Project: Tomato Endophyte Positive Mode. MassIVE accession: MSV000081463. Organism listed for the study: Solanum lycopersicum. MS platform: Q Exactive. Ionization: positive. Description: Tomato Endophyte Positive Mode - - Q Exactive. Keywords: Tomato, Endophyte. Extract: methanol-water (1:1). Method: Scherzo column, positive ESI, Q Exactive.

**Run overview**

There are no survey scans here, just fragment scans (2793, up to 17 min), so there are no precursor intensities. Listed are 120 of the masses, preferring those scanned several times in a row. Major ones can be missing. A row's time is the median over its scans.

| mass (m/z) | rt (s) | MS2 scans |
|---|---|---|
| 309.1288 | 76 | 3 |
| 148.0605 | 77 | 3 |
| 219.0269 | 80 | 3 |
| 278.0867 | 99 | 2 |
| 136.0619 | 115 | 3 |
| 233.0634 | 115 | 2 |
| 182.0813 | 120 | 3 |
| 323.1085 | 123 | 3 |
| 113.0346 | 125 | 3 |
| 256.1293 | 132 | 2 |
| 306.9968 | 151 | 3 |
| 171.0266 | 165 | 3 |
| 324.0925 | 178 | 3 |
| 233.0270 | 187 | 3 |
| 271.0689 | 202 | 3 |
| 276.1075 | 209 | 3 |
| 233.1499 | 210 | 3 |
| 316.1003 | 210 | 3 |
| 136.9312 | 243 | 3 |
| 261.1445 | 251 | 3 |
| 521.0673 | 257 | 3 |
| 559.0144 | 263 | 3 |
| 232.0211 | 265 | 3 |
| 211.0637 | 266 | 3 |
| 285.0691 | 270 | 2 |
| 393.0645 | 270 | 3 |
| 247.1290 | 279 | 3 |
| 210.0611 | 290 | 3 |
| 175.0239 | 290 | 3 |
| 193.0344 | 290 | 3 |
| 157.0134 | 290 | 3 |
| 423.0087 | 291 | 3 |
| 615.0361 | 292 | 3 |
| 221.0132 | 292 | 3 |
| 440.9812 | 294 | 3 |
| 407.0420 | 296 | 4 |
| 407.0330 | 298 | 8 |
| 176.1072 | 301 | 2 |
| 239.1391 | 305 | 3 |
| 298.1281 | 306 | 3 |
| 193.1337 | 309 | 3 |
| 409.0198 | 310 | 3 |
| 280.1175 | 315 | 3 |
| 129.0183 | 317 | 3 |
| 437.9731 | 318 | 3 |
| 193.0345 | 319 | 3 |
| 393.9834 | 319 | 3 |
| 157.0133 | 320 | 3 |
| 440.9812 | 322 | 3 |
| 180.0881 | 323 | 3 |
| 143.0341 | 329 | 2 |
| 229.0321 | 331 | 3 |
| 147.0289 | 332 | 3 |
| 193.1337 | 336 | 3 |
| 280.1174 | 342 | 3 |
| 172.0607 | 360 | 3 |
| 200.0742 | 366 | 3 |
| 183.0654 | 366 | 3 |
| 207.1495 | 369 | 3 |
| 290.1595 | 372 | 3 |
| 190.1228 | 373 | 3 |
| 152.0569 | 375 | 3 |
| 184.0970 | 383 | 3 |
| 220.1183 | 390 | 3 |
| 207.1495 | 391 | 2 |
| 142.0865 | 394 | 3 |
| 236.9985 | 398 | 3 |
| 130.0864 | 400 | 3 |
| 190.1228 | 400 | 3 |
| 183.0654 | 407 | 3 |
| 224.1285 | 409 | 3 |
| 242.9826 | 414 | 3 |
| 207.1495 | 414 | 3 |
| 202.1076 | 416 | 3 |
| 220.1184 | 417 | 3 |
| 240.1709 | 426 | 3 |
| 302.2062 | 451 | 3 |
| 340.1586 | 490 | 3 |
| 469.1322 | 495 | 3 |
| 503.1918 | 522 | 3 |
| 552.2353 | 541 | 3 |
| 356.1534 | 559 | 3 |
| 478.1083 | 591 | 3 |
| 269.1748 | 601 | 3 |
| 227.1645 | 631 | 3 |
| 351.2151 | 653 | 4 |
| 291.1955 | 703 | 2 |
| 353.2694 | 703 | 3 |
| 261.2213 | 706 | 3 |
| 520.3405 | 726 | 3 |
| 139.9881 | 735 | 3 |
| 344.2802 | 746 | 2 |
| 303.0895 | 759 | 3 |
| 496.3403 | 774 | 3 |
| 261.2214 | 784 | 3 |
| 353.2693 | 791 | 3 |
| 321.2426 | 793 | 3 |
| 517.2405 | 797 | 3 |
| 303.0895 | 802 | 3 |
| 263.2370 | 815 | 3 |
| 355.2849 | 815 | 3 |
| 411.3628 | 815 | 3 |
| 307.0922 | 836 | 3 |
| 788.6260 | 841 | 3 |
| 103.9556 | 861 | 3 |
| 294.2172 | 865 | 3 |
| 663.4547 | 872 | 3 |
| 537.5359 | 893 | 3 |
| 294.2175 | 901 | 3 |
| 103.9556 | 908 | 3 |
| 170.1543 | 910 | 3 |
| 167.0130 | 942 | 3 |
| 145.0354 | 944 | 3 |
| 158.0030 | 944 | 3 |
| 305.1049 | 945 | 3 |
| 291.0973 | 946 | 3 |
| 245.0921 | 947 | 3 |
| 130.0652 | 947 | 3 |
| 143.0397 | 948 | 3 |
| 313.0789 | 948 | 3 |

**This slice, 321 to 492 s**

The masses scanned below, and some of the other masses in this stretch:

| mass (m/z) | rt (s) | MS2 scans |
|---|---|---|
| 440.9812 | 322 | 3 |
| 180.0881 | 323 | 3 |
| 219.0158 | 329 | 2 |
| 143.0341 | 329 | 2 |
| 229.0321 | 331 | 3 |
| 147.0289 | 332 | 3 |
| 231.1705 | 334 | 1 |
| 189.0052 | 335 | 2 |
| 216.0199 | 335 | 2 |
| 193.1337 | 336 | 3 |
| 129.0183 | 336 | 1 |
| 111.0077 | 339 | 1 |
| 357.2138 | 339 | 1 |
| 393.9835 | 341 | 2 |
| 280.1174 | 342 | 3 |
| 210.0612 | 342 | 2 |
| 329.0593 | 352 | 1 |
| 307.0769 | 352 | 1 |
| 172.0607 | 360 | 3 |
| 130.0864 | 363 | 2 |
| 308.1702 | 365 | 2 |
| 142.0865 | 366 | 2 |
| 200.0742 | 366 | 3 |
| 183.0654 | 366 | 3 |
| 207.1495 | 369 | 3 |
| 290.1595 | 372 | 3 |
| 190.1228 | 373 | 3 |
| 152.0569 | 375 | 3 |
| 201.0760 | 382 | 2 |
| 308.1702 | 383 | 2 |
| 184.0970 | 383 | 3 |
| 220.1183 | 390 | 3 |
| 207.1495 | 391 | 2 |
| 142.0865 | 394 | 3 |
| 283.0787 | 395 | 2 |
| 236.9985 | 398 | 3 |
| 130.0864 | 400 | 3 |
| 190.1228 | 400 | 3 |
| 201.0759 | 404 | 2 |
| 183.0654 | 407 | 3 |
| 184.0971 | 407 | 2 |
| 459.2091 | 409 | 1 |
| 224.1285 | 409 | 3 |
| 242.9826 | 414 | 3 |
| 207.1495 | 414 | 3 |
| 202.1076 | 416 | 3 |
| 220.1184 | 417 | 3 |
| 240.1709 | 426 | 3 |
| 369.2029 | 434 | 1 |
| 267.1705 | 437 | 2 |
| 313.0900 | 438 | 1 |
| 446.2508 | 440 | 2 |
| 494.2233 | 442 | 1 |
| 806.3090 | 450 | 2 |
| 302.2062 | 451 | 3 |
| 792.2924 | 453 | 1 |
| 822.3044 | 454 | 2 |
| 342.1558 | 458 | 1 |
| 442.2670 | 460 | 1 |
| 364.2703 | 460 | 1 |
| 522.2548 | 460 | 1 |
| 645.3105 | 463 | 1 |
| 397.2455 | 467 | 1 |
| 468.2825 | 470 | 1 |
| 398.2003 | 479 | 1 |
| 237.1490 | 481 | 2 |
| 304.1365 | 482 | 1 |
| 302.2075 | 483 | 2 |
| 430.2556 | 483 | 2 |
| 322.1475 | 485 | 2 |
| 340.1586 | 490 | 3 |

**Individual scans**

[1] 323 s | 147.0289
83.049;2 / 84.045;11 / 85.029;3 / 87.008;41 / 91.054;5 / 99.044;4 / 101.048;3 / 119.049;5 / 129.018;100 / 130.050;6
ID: Tentatively Acetonedicarboxylic acid, O=C(O)CC(=O)CC(=O)O (C5H6O5, [M+H]+). (p = 0.68).
Chance of each structure for C5H6O5 [M+H]+: Acetonedicarboxylic acid, O=C(O)CC(=O)CC(=O)O: 68%; Alpha-ketoglutaric acid, O=C(O)CCC(=O)C(=O)O: 7%; not listed: 25%
Peak assignments: 129.018 C5H5O4+ (H2O lost); 87.008 C3H3O3+ (C2H4O2 lost)

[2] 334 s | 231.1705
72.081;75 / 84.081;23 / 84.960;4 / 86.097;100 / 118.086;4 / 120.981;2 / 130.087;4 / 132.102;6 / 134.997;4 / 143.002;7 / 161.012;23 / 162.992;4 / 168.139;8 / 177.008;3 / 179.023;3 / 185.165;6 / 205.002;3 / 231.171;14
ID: Tentatively ValylIsoleucine, CCC(C)C(NC(=O)C(N)C(C)C)C(=O)O or a related isomer (C11H22N2O3, [M+H]+). (p = 0.52). Class: Carboxylic acids and derivatives.
Peak assignments: 231.171 C11H23N2O3+ precursor; 185.165 C10H21N2O+ (CH2O2 lost); 168.139 C10H18NO+ (CH5NO2 lost); 132.102 C6H14NO2+ (C5H9NO lost); 86.097 C5H12N+ (C6H11NO3 lost); 84.081 C5H10N+ (C6H13NO3 lost); 72.081 C4H10N+ (C7H13NO3 lost)

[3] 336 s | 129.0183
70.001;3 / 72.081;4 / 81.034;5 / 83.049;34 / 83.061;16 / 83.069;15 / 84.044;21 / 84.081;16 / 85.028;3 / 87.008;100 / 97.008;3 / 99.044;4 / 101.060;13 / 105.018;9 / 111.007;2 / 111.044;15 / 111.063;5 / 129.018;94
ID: This mass peaks at the same time as that of scan 1, and the two masses fit one molecule, C5H6O5, as [M+H]+ there and [M+H-H2O]+ here. From this scan alone: Losses from the precursor: C2H2O to 87.008. Small ions: 87.008 C3H3O3+. No formula scored well. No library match.

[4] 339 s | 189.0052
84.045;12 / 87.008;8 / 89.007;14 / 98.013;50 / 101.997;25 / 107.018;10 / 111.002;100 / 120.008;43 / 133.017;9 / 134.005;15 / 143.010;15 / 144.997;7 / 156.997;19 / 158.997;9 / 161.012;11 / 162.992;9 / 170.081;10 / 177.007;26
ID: Small ions: 87.008 C3H3O3+, 84.045 C4H6NO+. No formula scored well. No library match.

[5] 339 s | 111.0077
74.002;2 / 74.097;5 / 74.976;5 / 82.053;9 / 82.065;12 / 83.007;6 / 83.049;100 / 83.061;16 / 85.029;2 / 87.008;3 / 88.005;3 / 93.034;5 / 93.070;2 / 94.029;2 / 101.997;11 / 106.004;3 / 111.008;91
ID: Composition C5H3O3+; not identified further. May be an in-source fragment.

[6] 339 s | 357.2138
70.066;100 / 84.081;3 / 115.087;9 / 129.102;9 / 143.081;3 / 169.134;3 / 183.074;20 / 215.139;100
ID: Tentatively CC(N)C(=O)NC(C)C(=O)N1CCCC1C(=O)NC(C(=O)O)C(C)C or a related isomer (C16H28N4O5, [M+H]+). (p = 0.67).
Peak assignments: 215.139 C10H19N2O3+ (C6H10N2O2 lost); 129.102 C6H13N2O+; 115.087 C5H11N2O+; 70.066 C4H8N+

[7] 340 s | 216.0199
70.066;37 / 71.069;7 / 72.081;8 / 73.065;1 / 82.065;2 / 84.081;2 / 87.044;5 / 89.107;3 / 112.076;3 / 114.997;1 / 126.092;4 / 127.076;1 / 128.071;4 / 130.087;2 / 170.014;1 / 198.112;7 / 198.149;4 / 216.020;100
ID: No formula scored well. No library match.

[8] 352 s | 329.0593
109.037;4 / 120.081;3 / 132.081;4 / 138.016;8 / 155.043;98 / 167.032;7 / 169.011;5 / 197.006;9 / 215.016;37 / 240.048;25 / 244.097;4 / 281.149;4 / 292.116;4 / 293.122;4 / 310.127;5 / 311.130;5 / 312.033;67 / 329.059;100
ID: Likely formula C10H14N2O9 ([M+Na]+, ion C10H14N2NaO9+). (p = 0.98). Class: Carboxylic acids and derivatives.
Peak assignments: 329.059 C10H14N2NaO9+ precursor; 312.033 C10H11NNaO9+ (NH3 lost); 240.048 C8H11NNaO6+ (C2H3NO3 lost); 215.016 C6H8NaO7+ (C4H6N2O2 lost); 197.006 C6H6NaO6+ (C4H8N2O3 lost); 169.011 C5H6NaO5+ (C5H8N2O4 lost); 167.032 C6H8NaO4+ (C4H6N2O5 lost); 155.043 C4H8N2NaO3+ (C6H6O6 lost); 138.016 C4H5NNaO3+ (C6H9NO6 lost); 109.037 C3H6N2NaO+

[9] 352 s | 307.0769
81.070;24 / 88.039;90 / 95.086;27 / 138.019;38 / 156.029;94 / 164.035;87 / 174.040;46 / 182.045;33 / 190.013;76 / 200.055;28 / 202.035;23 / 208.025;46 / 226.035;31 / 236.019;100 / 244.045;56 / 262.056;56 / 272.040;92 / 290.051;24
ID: Elutes with scan 8, and the two masses fit one molecule, C10H14N2O9, as [M+Na]+ there and [M+H]+ here. The ion is then C10H15N2O9+.
Peak assignments: 290.051 C10H12NO9+ (NH3 lost); 272.040 C10H10NO8+ (H2O + NH3 lost); 262.056 C9H12NO8+ (CH3NO lost); 244.045 C9H10NO7+ (CH5NO2 lost); 236.019 C10H6NO6+; 226.035 C9H8NO6+; 208.025 C9H6NO5+; 202.035 C7H8NO6+ (C3H7NO3 lost); 182.045 C8H8NO4+ (C2H7NO5 lost); 174.040 C6H8NO5+ (C4H7NO4 lost); 164.035 C8H6NO3+; 156.029 C6H6NO4+ (C4H9NO5 lost); 138.019 C6H4NO3+ (C4H11NO6 lost); 95.086 C7H11+; 88.039 C3H6NO2+; 81.070 C6H9+

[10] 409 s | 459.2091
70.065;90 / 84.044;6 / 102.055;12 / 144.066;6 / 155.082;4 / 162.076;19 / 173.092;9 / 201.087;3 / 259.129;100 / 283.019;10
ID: Small ions: 173.092 C7H13N2O3+, 144.066 C6H10NO3+, 102.055 C4H8NO2+, 84.044 C4H6NO+, 70.065 C4H8N+. Commonly read as 70.065 (proline immonium), though other structures fit. Formula candidates: C19H31N4O9+, score 0.40. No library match.

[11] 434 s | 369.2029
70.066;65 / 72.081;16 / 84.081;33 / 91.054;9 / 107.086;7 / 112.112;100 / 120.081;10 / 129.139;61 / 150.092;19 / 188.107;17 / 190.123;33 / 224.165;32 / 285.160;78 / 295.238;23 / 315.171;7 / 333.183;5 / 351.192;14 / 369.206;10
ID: Losses from the precursor: H2O to 351.192. Formula candidates: C18H29N2O6+, score 0.79. If right, neutral C18H28N2O6, [M+H]+. If C18H29N2O6+: fragments: 351.192 C18H27N2O5+, 333.183 C18H25N2O4+, 315.171 C18H23N2O3+, 285.160 C17H21N2O2+, 224.165 C13H22NO2+, 190.123 C12H16NO+, 188.107 C12H14NO+, 150.092 C9H12NO+, 129.139 C7H17N2+, 120.081 C8H10N+, 112.112 C7H14N+, 107.086 C8H11+, 91.054 C7H7+, 84.081 C5H10N+, 72.081 C4H10N+, 70.066 C4H8N+. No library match.

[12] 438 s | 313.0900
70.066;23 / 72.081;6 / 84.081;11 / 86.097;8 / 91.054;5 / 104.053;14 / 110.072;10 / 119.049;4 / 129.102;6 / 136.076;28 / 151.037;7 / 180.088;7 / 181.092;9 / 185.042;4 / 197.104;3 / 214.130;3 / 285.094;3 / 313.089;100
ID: Losses from the precursor: C6H10O5 to 151.037. Small ions: 136.076 C8H10NO+, 129.102 C6H13N2O+, 110.072 C5H8N3+, 91.054 C7H7+, 86.097 C5H12N+, 84.081 C5H10N+, 72.081 C4H10N+, 70.066 C4H8N+. Commonly read as 136.076 (tyrosine immonium), 110.072 (histidine immonium), 91.054 (benzyl or tropylium), though other structures fit. No formula scored well. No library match.

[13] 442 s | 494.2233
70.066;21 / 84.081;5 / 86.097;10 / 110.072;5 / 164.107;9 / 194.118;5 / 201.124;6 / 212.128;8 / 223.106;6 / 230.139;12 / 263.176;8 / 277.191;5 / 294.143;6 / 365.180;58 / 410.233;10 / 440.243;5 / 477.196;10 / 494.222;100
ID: Likely formula C20H33N5O8 ([M+Na]+, ion C20H33N5NaO8+). Another ion of the same compound would help confirm this. (p = 0.73).
Peak assignments: 494.222 C20H33N5NaO8+ precursor; 477.196 C20H30N4NaO8+ (NH3 lost); 365.180 C15H26N4NaO5+ (C5H7NO3 lost); 294.143 C12H21N3NaO4+; 277.191 C16H25N2O2+; 263.176 C15H23N2O2+; 230.139 C11H20NO4+; 223.106 C9H16N2NaO3+; 212.128 C11H18NO3+; 201.124 C9H17N2O3+; 194.118 C11H16NO2+; 164.107 C10H14NO+; 110.072 C5H8N3+; 86.097 C5H12N+; 84.081 C5H10N+; 70.066 C4H8N+

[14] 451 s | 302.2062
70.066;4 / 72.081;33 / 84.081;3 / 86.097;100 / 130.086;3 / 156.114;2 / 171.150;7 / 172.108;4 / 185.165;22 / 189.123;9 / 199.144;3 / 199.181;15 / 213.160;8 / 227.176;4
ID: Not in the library, but it fragments like H-Leu-Ile-OH (CCC(C)C(NC(=O)C(N)CC(C)C)C(=O)O) offset by +57.0215 = +C2H3NO. Ion C14H28N3O4+, neutral C14H27N3O4. The formula is firmer than the structure.
Peak assignments: 199.181 C11H23N2O+ (C3H5NO3 lost); 189.123 C8H17N2O3+ (C6H11NO lost); 185.165 C10H21N2O+ (C4H7NO3 lost); 86.097 C5H12N+; 84.081 C5H10N+; 72.081 C4H10N+; 70.066 C4H8N+

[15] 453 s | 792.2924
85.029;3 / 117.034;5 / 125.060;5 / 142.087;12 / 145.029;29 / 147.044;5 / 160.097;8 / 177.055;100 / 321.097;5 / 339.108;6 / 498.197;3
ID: Ion formula probably C34H50NO20+. This scan alone may not settle the call. (p = 0.69).
Peak assignments: 339.108 C16H19O8+; 321.097 C16H17O7+; 177.055 C10H9O3+; 160.097 C7H14NO3+; 147.044 C9H7O2+; 145.029 C9H5O2+; 142.087 C7H12NO2+; 125.060 C7H9O2+; 117.034 C8H5O+

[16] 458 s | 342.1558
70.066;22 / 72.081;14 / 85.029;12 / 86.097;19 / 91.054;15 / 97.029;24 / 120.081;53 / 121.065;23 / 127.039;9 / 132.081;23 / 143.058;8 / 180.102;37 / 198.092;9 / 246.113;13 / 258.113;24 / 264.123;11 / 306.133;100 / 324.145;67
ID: Likely formula C16H23NO7 ([M+H]+, ion C16H24NO7+). (p = 0.97).
Chance of each structure for C16H23NO7 [M+H]+: COC(=O)C(Cc1ccccc1)NCC(=O)C(O)C(O)C(O)CO: 20%; COC(=O)C(Cc1ccccc1)NCC1(O)OC(CO)C(O)C1O (in silico): 6%; not listed: 74%
Peak assignments: 324.145 C16H22NO6+ (H2O lost); 306.133 C16H20NO5+ (2 H2O lost); 264.123 C14H18NO4+ (C2H6O3 lost); 258.113 C15H16NO3+; 246.113 C14H16NO3+; 198.092 C13H12NO+; 180.102 C10H14NO2+ (C6H10O5 lost); 132.081 C9H10N+; 127.039 C6H7O3+; 121.065 C8H9O+; 120.081 C8H10N+; 97.029 C5H5O2+; 91.054 C7H7+; 86.097 C5H12N+; 85.029 C4H5O2+; 72.081 C4H10N+; 70.066 C4H8N+

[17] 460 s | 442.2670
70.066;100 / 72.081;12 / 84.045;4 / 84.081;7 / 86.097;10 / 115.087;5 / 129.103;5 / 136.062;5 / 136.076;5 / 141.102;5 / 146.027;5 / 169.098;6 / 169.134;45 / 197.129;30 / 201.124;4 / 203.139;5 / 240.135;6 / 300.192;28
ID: Likely formula C20H35N5O6 ([M+H]+, ion C20H36N5O6+). (p = 0.96). Class: Polypeptides.
Peak assignments: 300.192 C14H26N3O4+ (C6H10N2O2 lost); 240.135 C11H18N3O3+; 203.139 C9H19N2O3+; 201.124 C9H17N2O3+; 197.129 C10H17N2O2+; 169.134 C9H17N2O+; 169.098 C8H13N2O2+; 141.102 C7H13N2O+; 136.076 C8H10NO+; 136.062 C5H6N5+; 129.103 C6H13N2O+; 115.087 C5H11N2O+; 86.097 C5H12N+; 84.081 C5H10N+; 84.045 C4H6NO+; 72.081 C4H10N+; 70.066 C4H8N+

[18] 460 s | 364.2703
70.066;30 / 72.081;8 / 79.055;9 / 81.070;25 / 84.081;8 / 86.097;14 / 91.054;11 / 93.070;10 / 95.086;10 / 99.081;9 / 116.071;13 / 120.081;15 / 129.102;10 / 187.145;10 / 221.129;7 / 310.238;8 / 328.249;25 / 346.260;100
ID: Likely formula C18H37NO6 ([M+H]+, ion C18H38NO6+). (p = 0.95).
Peak assignments: 346.260 C18H36NO5+ (H2O lost); 328.249 C18H34NO4+ (2 H2O lost); 310.238 C18H32NO3+ (3 H2O lost); 120.081 C8H10N+; 116.071 C5H10NO2+; 99.081 C6H11O+; 95.086 C7H11+; 93.070 C7H9+; 91.054 C7H7+; 86.097 C5H12N+; 84.081 C5H10N+; 81.070 C6H9+; 79.055 C6H7+; 72.081 C4H10N+; 70.066 C4H8N+

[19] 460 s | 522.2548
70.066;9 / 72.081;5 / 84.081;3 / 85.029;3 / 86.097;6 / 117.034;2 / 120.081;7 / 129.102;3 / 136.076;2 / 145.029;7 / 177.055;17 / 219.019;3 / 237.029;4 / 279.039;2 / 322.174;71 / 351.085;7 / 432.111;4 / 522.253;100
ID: Ion formula probably C22H37N5NaO8+. Another ion of the same compound would help confirm this. (p = 0.59).
Peak assignments: 522.253 C22H37N5NaO8+ precursor; 322.174 C14H25N3NaO4+; 177.055 C10H9O3+; 145.029 C9H5O2+; 120.081 C8H10N+; 86.097 C5H12N+; 85.029 C4H5O2+; 84.081 C5H10N+; 72.081 C4H10N+; 70.066 C4H8N+

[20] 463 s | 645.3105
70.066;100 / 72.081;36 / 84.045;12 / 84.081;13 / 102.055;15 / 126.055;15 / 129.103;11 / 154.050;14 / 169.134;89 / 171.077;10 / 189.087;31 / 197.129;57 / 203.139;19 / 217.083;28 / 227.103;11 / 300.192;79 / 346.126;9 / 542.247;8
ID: Small ions: 171.077 C7H11N2O3+, 169.134 C9H17N2O+, 154.050 C7H8NO3+, 129.103 C6H13N2O+, 126.055 C6H8NO2+, 102.055 C4H8NO2+, 84.081 C5H10N+, 84.045 C4H6NO+, 72.081 C4H10N+, 70.066 C4H8N+. Commonly read as 70.066 (proline immonium), though other structures fit. No formula scored well. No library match.

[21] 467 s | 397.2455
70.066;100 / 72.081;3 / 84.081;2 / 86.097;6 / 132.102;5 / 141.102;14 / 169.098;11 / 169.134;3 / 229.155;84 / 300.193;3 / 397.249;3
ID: Likely formula C19H32N4O5 ([M+H]+, ion C19H33N4O5+). (p = 0.99). Class: Polypeptides.
Chance of each structure for C19H32N4O5 [M+H]+: CCC(C)C(NC(=O)C1CCCN1C(=O)C(C)NC(=O)C1CCCN1)C(=O)O (in silico): 9%; CC(C)CC(NC(=O)C1CCCN1C(=O)C(C)NC(=O)C1CCCN1)C(=O)O (in silico): 3%; not listed: 88%
Peak assignments: 397.249 C19H33N4O5+ precursor; 229.155 C11H21N2O3+ (C8H12N2O2 lost); 169.098 C8H13N2O2+; 141.102 C7H13N2O+; 132.102 C6H14NO2+; 86.097 C5H12N+; 70.066 C4H8N+

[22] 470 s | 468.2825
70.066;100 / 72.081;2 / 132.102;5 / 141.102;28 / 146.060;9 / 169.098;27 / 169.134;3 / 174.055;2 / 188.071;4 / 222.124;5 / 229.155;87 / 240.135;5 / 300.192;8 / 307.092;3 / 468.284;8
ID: Likely formula C22H37N5O6 ([M+H]+, ion C22H38N5O6+). (p = 0.96). Class: Polypeptides.
Chance of each structure for C22H37N5O6 [M+H]+: CC(C)CC(NC(=O)C1CCCN1C(=O)C(C)NC(=O)C1CCCN1C(=O)C(C)N)C(=O)O (in silico): 12%; not listed: 88%
Peak assignments: 468.284 C22H38N5O6+ precursor; 300.192 C14H26N3O4+ (C8H12N2O2 lost); 240.135 C11H18N3O3+; 229.155 C11H21N2O3+; 222.124 C11H16N3O2+; 188.071 C11H10NO2+; 169.098 C8H13N2O2+; 146.060 C9H8NO+; 141.102 C7H13N2O+; 132.102 C6H14NO2+; 70.066 C4H8N+

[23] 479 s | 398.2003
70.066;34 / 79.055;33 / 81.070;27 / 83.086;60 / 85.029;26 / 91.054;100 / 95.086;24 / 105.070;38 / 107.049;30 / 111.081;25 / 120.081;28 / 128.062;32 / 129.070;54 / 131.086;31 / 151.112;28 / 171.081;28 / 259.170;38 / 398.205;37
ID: Composition C20H32NO5S+; not identified further. (p = 0.94).
Peak assignments: 259.170 C17H23O2+ (C3H9NO3S lost); 171.081 C12H11O+; 151.112 C10H15O+; 131.086 C10H11+; 129.070 C10H9+; 128.062 C10H8+•; 120.081 C8H10N+; 111.081 C7H11O+; 107.049 C7H7O+; 105.070 C8H9+; 95.086 C7H11+; 91.054 C7H7+; 85.029 C4H5O2+; 83.086 C6H11+; 81.070 C6H9+; 79.055 C6H7+; 70.066 C4H8N+

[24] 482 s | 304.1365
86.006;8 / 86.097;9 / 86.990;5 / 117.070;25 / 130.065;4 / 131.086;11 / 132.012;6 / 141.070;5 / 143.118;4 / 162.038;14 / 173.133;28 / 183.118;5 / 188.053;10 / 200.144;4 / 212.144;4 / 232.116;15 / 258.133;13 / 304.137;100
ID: Composition C17H22NO2S+; not identified further. (p = 0.98).
Peak assignments: 304.137 C17H22NO2S+ precursor; 232.116 C14H18NS+ (C3H4O2 lost); 212.144 C15H18N+ (C2H4O2S lost); 200.144 C14H18N+ (C3H4O2S lost); 188.053 C11H10NS+ (C6H12O2 lost); 183.118 C14H15+ (C3H7NO2S lost); 173.133 C13H17+ (C4H5NO2S lost); 162.038 C9H8NS+ (C8H14O2 lost); 141.070 C11H9+ (C6H13NO2S lost); 132.012 C4H6NO2S+ (C13H16 lost); 131.086 C10H11+ (C7H11NO2S lost); 130.065 C9H8N+ (C8H14O2S lost); 117.070 C9H9+ (C8H13NO2S lost); 86.990 C3H3OS+; 86.097 C5H12N+; 86.006 C3H4NS+

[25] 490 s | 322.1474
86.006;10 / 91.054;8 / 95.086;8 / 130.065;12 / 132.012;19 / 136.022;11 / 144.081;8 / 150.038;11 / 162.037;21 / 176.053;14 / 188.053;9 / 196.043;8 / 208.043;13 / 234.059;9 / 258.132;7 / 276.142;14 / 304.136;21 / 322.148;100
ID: Composition C17H24NO3S+; not identified further. (p = 0.98). Class: Carboxylic acids and derivatives.
Peak assignments: 322.148 C17H24NO3S+ precursor; 304.136 C17H22NO2S+ (H2O lost); 276.142 C16H22NOS+ (CH2O2 lost); 258.132 C16H20NS+ (CH2O2 + H2O lost); 234.059 C12H12NO2S+ (C5H12O lost); 208.043 C10H10NO2S+ (C7H14O lost); 196.043 C9H10NO2S+ (C8H14O lost); 188.053 C11H10NS+ (C6H14O3 lost); 176.053 C10H10NS+ (C7H14O3 lost); 162.037 C9H8NS+ (C8H16O3 lost); 150.038 C8H8NS+ (C9H16O3 lost); 144.081 C10H10N+ (C7H14O3S lost); 136.022 C7H6NS+ (C10H18O3 lost); 132.012 C4H6NO2S+ (C13H18O lost); 130.065 C9H8N+ (C8H16O3S lost); 95.086 C7H11+; 91.054 C7H7+; 86.006 C3H4NS+

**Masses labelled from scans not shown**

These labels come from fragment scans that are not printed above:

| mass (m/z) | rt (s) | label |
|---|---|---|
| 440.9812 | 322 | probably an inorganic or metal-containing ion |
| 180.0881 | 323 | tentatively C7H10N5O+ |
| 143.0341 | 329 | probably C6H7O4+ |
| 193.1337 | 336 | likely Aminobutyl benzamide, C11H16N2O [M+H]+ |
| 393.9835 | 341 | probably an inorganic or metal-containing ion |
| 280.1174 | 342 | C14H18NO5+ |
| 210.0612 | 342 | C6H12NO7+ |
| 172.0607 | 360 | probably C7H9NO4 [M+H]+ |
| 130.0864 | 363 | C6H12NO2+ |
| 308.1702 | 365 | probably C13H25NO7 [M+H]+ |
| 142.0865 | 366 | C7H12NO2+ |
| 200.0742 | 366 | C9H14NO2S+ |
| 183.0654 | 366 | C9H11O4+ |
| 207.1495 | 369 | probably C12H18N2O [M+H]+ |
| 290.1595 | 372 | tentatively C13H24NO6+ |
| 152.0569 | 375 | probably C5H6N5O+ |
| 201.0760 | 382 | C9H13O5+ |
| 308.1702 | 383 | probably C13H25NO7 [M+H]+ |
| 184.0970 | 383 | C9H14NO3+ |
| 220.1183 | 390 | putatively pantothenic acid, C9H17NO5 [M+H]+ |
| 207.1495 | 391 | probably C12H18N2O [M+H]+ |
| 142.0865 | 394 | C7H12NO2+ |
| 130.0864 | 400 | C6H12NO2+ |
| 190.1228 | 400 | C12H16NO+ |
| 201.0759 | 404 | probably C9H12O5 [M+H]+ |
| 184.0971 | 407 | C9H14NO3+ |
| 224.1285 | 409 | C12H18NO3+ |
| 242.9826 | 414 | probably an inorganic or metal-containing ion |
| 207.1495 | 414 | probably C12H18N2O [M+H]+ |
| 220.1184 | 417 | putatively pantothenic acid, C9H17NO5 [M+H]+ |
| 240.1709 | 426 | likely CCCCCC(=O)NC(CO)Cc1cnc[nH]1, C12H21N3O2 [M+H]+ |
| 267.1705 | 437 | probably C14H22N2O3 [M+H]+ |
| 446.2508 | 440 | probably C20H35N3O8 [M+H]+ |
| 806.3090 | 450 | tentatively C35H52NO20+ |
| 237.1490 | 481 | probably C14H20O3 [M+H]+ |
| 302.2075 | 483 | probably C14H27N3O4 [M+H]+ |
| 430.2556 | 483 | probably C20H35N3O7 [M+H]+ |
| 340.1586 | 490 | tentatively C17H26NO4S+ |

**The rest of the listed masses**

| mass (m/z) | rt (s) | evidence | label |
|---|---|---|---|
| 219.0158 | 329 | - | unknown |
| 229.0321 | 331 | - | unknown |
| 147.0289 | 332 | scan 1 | tentatively Acetonedicarboxylic acid, C5H6O5 [M+H]+ |
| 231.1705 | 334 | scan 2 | tentatively ValylIsoleucine or an isomer, C11H22N2O3 [M+H]+ |
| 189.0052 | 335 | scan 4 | unknown |
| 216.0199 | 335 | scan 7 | unknown |
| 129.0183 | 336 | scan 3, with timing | probably [M+H-H2O]+ of the molecule that gives 147.0289 (tentatively Acetonedicarboxylic acid) |
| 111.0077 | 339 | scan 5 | probably C5H3O3+ |
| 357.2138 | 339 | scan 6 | tentatively CC(N)C(=O)NC(C)C(=O)N1CCCC1C(=O)NC(C(=O)O)C(C)C or an isomer, C16H28N4O5 [M+H]+ |
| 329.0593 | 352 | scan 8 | probably C10H14N2O9 [M+Na]+ |
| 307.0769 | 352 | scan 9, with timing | probably [M+H]+ of the molecule that gives 329.0593 (C10H14N2O9) |
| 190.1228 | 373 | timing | probably [M+H-NH3]+ of the molecule that gives 207.1495 (C12H18N2O) |
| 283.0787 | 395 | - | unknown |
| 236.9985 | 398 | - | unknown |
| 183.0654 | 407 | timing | probably [M+H-H2O]+ of the molecule that gives 201.0759 (C9H12O5) |
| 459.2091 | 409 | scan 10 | unknown |
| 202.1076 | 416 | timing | probably [M+H-H2O]+ of the molecule that gives 220.1184 (putatively pantothenic acid) |
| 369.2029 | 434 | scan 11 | unknown |
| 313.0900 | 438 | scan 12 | unknown |
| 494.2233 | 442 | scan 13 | probably C20H33N5O8 [M+Na]+ |
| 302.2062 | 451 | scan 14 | C14H28N3O4+ |
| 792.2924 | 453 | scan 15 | tentatively C34H50NO20+ |
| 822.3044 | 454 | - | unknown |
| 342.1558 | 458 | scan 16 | probably C16H23NO7 [M+H]+ |
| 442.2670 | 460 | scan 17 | probably C20H35N5O6 [M+H]+ |
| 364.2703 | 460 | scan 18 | probably C18H37NO6 [M+H]+ |
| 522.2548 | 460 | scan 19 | tentatively C22H37N5NaO8+ |
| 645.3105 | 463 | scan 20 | unknown |
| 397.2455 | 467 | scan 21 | probably C19H32N4O5 [M+H]+ |
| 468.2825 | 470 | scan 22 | probably C22H37N5O6 [M+H]+ |
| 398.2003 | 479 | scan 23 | C20H32NO5S+ |
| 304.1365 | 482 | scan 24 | C17H22NO2S+ |
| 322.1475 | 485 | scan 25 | C17H24NO3S+ |

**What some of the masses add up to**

- At 332 s, 2 masses probably come from one molecule, tentatively Acetonedicarboxylic acid (C5H6O5): 147.0289 [M+H]+ and 129.0183 [M+H-H2O]+.
- At 352 s, 2 masses probably come from one molecule, C10H14N2O9: 329.0593 [M+Na]+ and 307.0769 [M+H]+.
- At 369 s, 2 masses probably come from one molecule, C12H18N2O: 207.1495 [M+H]+ and 190.1228 [M+H-NH3]+.
- At 404 s, 2 masses probably come from one molecule, C9H12O5: 201.0759 [M+H]+ and 183.0654 [M+H-H2O]+.
- At 417 s, 2 masses probably come from one molecule, putatively pantothenic acid (C9H17NO5): 220.1184 [M+H]+ and 202.1076 [M+H-H2O]+.